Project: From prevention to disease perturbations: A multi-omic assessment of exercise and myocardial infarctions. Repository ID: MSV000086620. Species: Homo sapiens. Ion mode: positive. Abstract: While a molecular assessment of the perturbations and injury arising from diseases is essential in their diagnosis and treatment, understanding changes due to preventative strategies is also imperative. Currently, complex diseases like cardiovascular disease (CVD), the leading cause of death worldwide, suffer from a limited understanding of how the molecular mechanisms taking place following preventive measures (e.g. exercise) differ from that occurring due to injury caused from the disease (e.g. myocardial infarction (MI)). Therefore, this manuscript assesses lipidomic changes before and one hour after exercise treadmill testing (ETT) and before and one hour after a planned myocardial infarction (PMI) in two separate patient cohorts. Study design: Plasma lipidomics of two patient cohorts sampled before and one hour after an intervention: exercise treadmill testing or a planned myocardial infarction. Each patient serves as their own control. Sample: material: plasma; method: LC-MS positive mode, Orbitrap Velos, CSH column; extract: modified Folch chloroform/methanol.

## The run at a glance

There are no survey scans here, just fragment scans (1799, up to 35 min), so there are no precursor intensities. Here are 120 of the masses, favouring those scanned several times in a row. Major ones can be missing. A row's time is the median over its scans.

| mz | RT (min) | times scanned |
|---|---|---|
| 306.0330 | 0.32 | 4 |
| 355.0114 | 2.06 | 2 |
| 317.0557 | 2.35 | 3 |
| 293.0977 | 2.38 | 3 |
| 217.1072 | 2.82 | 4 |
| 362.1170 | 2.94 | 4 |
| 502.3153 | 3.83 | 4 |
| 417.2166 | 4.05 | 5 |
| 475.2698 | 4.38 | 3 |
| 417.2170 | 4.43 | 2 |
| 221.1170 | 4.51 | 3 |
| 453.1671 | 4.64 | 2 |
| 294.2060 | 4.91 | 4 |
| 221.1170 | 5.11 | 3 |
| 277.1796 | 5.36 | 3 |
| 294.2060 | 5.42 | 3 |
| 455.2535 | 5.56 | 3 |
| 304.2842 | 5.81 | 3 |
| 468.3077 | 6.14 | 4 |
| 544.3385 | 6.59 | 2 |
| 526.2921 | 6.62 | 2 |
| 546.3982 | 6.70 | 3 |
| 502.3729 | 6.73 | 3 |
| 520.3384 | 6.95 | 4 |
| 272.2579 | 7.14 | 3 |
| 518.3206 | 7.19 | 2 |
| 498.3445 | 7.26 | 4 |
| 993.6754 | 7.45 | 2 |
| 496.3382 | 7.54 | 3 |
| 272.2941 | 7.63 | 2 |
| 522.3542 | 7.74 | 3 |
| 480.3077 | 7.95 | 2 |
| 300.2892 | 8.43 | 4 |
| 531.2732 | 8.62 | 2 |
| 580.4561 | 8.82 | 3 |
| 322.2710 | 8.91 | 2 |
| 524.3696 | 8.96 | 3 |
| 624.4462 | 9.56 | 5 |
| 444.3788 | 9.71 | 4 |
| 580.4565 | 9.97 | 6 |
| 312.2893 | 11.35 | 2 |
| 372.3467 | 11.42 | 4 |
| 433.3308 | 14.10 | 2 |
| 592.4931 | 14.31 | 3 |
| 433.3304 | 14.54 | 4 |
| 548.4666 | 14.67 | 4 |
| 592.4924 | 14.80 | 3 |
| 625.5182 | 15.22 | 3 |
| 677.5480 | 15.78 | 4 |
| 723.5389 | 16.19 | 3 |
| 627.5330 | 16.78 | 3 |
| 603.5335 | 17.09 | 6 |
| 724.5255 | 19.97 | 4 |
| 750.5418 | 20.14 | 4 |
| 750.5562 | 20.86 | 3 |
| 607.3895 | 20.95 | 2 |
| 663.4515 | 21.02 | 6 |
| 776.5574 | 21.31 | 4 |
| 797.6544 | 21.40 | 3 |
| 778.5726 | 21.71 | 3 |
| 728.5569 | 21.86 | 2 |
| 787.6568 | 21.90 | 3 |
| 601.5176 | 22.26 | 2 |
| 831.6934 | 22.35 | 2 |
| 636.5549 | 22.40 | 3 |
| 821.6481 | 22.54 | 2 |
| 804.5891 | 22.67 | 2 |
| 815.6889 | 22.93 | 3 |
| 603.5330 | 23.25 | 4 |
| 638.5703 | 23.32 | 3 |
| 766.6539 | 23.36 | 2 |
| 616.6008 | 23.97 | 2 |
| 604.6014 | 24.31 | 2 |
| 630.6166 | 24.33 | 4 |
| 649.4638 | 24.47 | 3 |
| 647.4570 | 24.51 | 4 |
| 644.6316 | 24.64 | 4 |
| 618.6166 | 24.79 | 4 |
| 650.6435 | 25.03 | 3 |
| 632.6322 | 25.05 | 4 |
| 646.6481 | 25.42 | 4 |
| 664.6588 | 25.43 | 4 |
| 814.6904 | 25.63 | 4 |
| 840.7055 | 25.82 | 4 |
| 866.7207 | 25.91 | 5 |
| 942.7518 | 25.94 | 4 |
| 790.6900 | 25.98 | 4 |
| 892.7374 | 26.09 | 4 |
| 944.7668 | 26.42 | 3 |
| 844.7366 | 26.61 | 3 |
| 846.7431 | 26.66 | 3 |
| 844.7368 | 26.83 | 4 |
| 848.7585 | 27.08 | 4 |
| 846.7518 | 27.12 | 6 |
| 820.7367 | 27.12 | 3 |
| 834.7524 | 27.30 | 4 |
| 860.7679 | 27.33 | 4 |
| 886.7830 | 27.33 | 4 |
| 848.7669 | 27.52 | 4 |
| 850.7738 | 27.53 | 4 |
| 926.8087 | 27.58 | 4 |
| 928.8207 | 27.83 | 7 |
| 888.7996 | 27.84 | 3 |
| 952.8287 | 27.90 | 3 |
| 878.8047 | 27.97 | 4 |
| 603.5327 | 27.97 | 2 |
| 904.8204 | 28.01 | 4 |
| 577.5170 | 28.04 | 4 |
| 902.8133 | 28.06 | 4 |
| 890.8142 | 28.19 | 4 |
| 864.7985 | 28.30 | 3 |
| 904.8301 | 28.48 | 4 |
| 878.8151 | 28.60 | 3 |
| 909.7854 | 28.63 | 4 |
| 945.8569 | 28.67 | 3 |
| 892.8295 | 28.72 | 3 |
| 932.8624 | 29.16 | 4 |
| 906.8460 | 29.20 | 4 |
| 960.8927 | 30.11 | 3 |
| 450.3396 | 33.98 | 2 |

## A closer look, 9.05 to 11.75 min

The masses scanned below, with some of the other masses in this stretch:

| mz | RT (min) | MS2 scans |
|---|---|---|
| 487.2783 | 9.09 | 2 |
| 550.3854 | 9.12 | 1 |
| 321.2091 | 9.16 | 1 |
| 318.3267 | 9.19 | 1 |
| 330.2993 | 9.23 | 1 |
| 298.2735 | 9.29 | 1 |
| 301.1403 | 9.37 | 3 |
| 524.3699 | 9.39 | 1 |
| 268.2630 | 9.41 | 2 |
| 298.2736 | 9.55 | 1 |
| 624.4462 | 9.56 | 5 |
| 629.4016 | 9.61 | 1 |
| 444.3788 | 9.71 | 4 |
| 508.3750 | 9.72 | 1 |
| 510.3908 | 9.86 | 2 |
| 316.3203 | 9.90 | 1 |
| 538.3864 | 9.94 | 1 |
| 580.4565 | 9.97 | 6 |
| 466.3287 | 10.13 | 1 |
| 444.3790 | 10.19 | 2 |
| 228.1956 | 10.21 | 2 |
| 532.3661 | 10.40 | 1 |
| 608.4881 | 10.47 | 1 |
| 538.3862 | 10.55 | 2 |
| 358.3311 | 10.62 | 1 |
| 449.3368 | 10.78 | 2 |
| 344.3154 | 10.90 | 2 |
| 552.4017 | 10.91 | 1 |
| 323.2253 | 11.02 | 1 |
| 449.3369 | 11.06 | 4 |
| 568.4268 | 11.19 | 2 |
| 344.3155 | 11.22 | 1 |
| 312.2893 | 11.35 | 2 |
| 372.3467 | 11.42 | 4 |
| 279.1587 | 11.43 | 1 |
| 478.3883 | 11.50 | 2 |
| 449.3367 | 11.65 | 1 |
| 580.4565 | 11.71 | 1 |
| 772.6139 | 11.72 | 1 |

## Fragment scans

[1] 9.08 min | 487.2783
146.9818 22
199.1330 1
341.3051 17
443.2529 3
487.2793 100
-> Likely formula C23H45O7P ([M+Na]+, ion C23H45NaO7P+). Estimated probability 0.90. Class: Glycerophospholipids.
Candidates for C23H45O7P [M+Na]+, with the chance of each:
- 19% CCCCCCCCCCCCCCCCCC(=O)OCC(O)COP1(=O)OCCO1 (in silico)
- 81% not listed
Annotated peaks:
- 146.9818 C2H5NaO4P+
- 199.1330 C11H19O3+
- 341.3051 C21H41O3+
- 443.2529 C21H41NaO6P+ (loss of C2H4O)
- 487.2793 precursor

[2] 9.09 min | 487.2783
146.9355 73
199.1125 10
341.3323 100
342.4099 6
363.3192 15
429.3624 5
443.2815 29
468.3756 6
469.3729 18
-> Tentative composition C23H45NaO7P+. This scan alone may not settle the call.

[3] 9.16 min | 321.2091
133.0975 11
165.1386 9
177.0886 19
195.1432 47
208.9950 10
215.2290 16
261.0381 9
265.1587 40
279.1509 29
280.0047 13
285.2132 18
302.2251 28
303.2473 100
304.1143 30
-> Fragments with one fitting formula: 165.1386 C10H17N2+.

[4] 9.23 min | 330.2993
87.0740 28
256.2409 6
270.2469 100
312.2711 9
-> Tentative composition C19H40NO3+. Some main peaks are unassigned, so the spectrum may be mixed.

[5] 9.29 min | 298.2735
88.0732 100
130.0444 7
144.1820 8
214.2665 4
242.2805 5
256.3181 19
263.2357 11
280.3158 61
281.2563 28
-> Composition C18H36NO2+; not identified further.

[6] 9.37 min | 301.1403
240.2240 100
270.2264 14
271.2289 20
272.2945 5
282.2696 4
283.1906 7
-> Tentative composition C16H22NaO4+. Some main peaks are unassigned, so the spectrum may be mixed.

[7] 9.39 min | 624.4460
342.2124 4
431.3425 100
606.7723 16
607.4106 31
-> Tentative composition C35H62NO8+. Another ion of the same compound would help confirm this.

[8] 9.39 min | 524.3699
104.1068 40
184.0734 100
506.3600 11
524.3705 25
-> lysophosphatidylcholine; LPC 18:0; C26H54NO7P; [M+H]+.
Annotated peaks:
- 104.1068 C5H14NO+
- 184.0734 C5H15NO4P+
- 506.3600 C26H53NO6P+ (loss of H2O)
- 524.3705 precursor

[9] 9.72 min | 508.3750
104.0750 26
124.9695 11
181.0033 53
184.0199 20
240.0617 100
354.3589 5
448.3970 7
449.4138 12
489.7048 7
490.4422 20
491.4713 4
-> Tentative composition C26H55NO6P+.

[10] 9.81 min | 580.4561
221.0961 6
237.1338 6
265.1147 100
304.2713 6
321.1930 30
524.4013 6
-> Tentative composition C34H62NO6+. This scan alone may not settle the call. Some main peaks are unassigned, so the spectrum may be mixed.

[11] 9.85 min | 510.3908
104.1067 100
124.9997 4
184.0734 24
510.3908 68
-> Probably LPC O-18:0, C26H56NO6P, as [M+H]+. Estimated probability 0.76.
Annotated peaks:
- 104.1067 C5H14NO+
- 124.9997 C2H6O4P+
- 184.0734 C5H15NO4P+
- 510.3908 precursor

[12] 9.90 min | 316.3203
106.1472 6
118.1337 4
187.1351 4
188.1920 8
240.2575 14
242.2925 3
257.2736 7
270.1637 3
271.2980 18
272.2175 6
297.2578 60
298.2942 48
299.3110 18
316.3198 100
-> Tentative composition C19H42NO2+.

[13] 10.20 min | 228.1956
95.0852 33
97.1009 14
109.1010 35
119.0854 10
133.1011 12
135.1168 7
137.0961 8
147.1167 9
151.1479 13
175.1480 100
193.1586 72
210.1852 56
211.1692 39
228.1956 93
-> Composition C13H26NO2+; not identified further. Estimated probability 1.00.
Annotated peaks:
- 95.0852 C7H11+
- 97.1009 C7H13+
- 109.1010 C8H13+
- 119.0854 C9H11+
- 133.1011 C10H13+
- 135.1168 C10H15+
- 147.1167 C11H15+
- 151.1479 C11H19+ (loss of C2H7NO2)
- 175.1480 C13H19+ (loss of 2 H2O + NH3)
- 193.1586 C13H21O+ (loss of H2O + NH3)
- 210.1852 C13H24NO+ (loss of H2O)
- 211.1692 C13H23O2+ (loss of NH3)
- 228.1956 precursor

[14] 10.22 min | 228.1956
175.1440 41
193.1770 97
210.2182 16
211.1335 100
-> Tentative composition C13H26NO2+. This scan alone may not settle the call. Some main peaks are unassigned, so the spectrum may be mixed.

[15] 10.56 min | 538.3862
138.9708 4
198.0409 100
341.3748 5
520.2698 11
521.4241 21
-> Tentative composition C27H57NO7P+. This scan alone may not settle the call.

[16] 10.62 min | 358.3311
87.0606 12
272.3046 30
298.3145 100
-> Tentative composition C21H44NO3+. This scan alone may not settle the call. Some main peaks are unassigned, so the spectrum may be mixed.

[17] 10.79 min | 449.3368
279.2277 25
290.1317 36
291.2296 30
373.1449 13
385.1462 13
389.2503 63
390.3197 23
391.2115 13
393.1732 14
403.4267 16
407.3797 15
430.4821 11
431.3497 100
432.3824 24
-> Tentative composition C26H45N2O4+. This scan alone may not settle the call. Some main peaks are unassigned, so the spectrum may be mixed.

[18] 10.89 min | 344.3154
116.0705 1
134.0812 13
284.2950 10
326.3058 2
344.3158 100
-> Composition C20H42NO3+; not identified further. Estimated probability 0.99.
Annotated peaks:
- 116.0705 C5H10NO2+
- 134.0812 C5H12NO3+
- 284.2950 C18H38NO+ (loss of C2H4O2)
- 326.3058 C20H40NO2+ (loss of H2O)
- 344.3158 precursor

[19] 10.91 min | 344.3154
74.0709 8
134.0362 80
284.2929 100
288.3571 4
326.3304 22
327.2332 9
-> Tentative composition C20H42NO3+.

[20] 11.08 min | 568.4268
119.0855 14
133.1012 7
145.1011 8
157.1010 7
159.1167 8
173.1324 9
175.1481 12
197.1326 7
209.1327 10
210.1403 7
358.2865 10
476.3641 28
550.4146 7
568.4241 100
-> Fragments with one fitting formula: 173.1324 C13H17+, 159.1167 C12H15+, 157.1010 C12H13+, 145.1011 C11H13+, 133.1012 C10H13+, 119.0855 C9H11+. Ranked ion formulas (unconfirmed): C36H59NO2P+ 0.24.

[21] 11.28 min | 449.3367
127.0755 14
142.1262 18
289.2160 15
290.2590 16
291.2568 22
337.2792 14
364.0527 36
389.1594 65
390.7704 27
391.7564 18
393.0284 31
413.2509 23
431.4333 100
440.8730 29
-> Tentative composition C26H45N2O4+. This scan alone may not settle the call. Some main peaks are unassigned, so the spectrum may be mixed.

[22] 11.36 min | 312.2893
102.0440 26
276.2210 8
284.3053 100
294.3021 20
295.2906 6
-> Composition C19H38NO2+; not identified further. This scan alone may not settle the call. Some main peaks are unassigned, so the spectrum may be mixed.

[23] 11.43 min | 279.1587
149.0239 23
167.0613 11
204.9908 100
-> Tentative composition C16H23O4+. Some main peaks are unassigned, so the spectrum may be mixed.

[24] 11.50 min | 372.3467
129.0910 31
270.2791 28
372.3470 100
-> Composition C22H46NO3+; not identified further. Estimated probability 0.94.
Annotated peaks:
- 129.0910 C7H13O2+
- 270.2791 C17H36NO+
- 372.3470 precursor

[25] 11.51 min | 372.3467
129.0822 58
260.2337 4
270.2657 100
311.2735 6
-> Composition C22H46NO3+; not identified further. This scan alone may not settle the call. Some main peaks are unassigned, so the spectrum may be mixed.

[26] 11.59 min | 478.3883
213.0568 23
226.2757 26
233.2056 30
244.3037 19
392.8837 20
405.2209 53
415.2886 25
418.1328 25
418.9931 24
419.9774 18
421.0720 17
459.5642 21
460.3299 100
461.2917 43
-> Tentative composition C29H52NO4+. This scan alone may not settle the call. Some main peaks are unassigned, so the spectrum may be mixed.

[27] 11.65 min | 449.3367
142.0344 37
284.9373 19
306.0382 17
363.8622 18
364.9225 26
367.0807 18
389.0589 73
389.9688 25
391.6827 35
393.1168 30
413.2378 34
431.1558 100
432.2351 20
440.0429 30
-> Tentative composition C26H45N2O4+. This scan alone may not settle the call. Some main peaks are unassigned, so the spectrum may be mixed.

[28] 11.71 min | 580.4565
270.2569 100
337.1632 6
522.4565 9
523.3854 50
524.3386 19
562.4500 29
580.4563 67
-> Tentative composition C34H62NO6+. This scan alone may not settle the call.

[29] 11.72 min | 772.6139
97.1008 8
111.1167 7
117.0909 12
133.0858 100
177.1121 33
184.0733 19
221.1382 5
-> [M+NH4]+ of C40H82O12; a weak lead is CCCCCCCCCCCCCCCCCCOCCOCCOCCOCCOCCOCCOCCOCCOCCOCCOCCO or something close to it. Estimated probability 0.60. Class: Organooxygen compounds.
Annotated peaks:
- 97.1008 C7H13+
- 111.1167 C8H15+
- 117.0909 C6H13O2+
- 133.0858 C6H13O3+
- 177.1121 C8H17O4+
- 221.1382 C10H21O5+

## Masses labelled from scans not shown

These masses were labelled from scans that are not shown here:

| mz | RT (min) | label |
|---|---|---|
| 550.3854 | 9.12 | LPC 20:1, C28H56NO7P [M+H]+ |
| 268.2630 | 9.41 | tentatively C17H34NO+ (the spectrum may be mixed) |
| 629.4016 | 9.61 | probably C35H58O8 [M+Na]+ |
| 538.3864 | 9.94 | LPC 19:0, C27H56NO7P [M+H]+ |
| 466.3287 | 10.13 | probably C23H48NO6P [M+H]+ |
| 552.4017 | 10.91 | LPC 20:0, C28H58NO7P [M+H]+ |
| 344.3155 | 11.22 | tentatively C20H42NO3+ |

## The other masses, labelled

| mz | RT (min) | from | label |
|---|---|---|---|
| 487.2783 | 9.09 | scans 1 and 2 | probably C23H45O7P [M+Na]+ |
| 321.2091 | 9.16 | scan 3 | not assigned |
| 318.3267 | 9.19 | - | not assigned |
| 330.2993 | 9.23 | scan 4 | tentatively C19H40NO3+ (the spectrum may be mixed) |
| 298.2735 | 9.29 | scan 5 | probably C18H36NO2+ |
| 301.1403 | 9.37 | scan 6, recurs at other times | tentatively C16H22NaO4+ (the spectrum may be mixed) (perhaps background, or a peak's tail) |
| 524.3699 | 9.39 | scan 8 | LPC 18:0, C26H54NO7P [M+H]+ |
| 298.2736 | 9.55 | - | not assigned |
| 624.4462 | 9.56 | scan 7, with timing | probably [M+NH4]+ of the molecule that gives 629.4016 (C35H58O8) |
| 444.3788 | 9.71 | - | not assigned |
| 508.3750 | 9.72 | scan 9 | tentatively C26H55NO6P+ |
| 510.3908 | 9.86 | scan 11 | likely LPC O-18:0, C26H56NO6P [M+H]+ |
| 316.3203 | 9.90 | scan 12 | tentatively C19H42NO2+ |
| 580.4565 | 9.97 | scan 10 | tentatively C34H62NO6+ (the spectrum may be mixed) |
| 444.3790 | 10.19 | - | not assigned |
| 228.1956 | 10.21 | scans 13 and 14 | C13H26NO2+ |
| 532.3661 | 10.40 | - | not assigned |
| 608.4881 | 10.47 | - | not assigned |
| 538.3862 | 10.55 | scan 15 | tentatively C27H57NO7P+ |
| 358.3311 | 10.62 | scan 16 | tentatively C21H44NO3+ (the spectrum may be mixed) |
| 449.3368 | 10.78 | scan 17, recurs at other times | tentatively C26H45N2O4+ (the spectrum may be mixed) (perhaps background, or a peak's tail) |
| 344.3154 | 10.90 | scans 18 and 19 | C20H42NO3+ |
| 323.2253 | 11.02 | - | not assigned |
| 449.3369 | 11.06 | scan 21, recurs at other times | tentatively C26H45N2O4+ (the spectrum may be mixed) (perhaps background, or a peak's tail) |
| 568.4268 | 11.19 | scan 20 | not assigned |
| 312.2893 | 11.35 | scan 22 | probably C19H38NO2+ (the spectrum may be mixed) |
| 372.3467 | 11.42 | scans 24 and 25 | C22H46NO3+ |
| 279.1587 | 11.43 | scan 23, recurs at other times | tentatively C16H23O4+ (the spectrum may be mixed) (perhaps background, or a peak's tail) |
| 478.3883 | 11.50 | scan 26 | tentatively C29H52NO4+ (the spectrum may be mixed) |
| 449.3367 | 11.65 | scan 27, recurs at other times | tentatively C26H45N2O4+ (the spectrum may be mixed) (perhaps background, or a peak's tail) |
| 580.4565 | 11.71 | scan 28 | tentatively C34H62NO6+ |
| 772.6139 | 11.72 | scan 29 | tentatively CCCCCCCCCCCCCCCCCCOCCOCCOCCOCCOCCOCCOCCOCCOCCOCCOCCO or an isomer, C40H82O12 [M+NH4]+, usually a lab contaminant |

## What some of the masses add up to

- At 9.61 min, 2 masses probably come from one molecule, C35H58O8: 629.4016 [M+Na]+ and 624.4462 [M+NH4]+.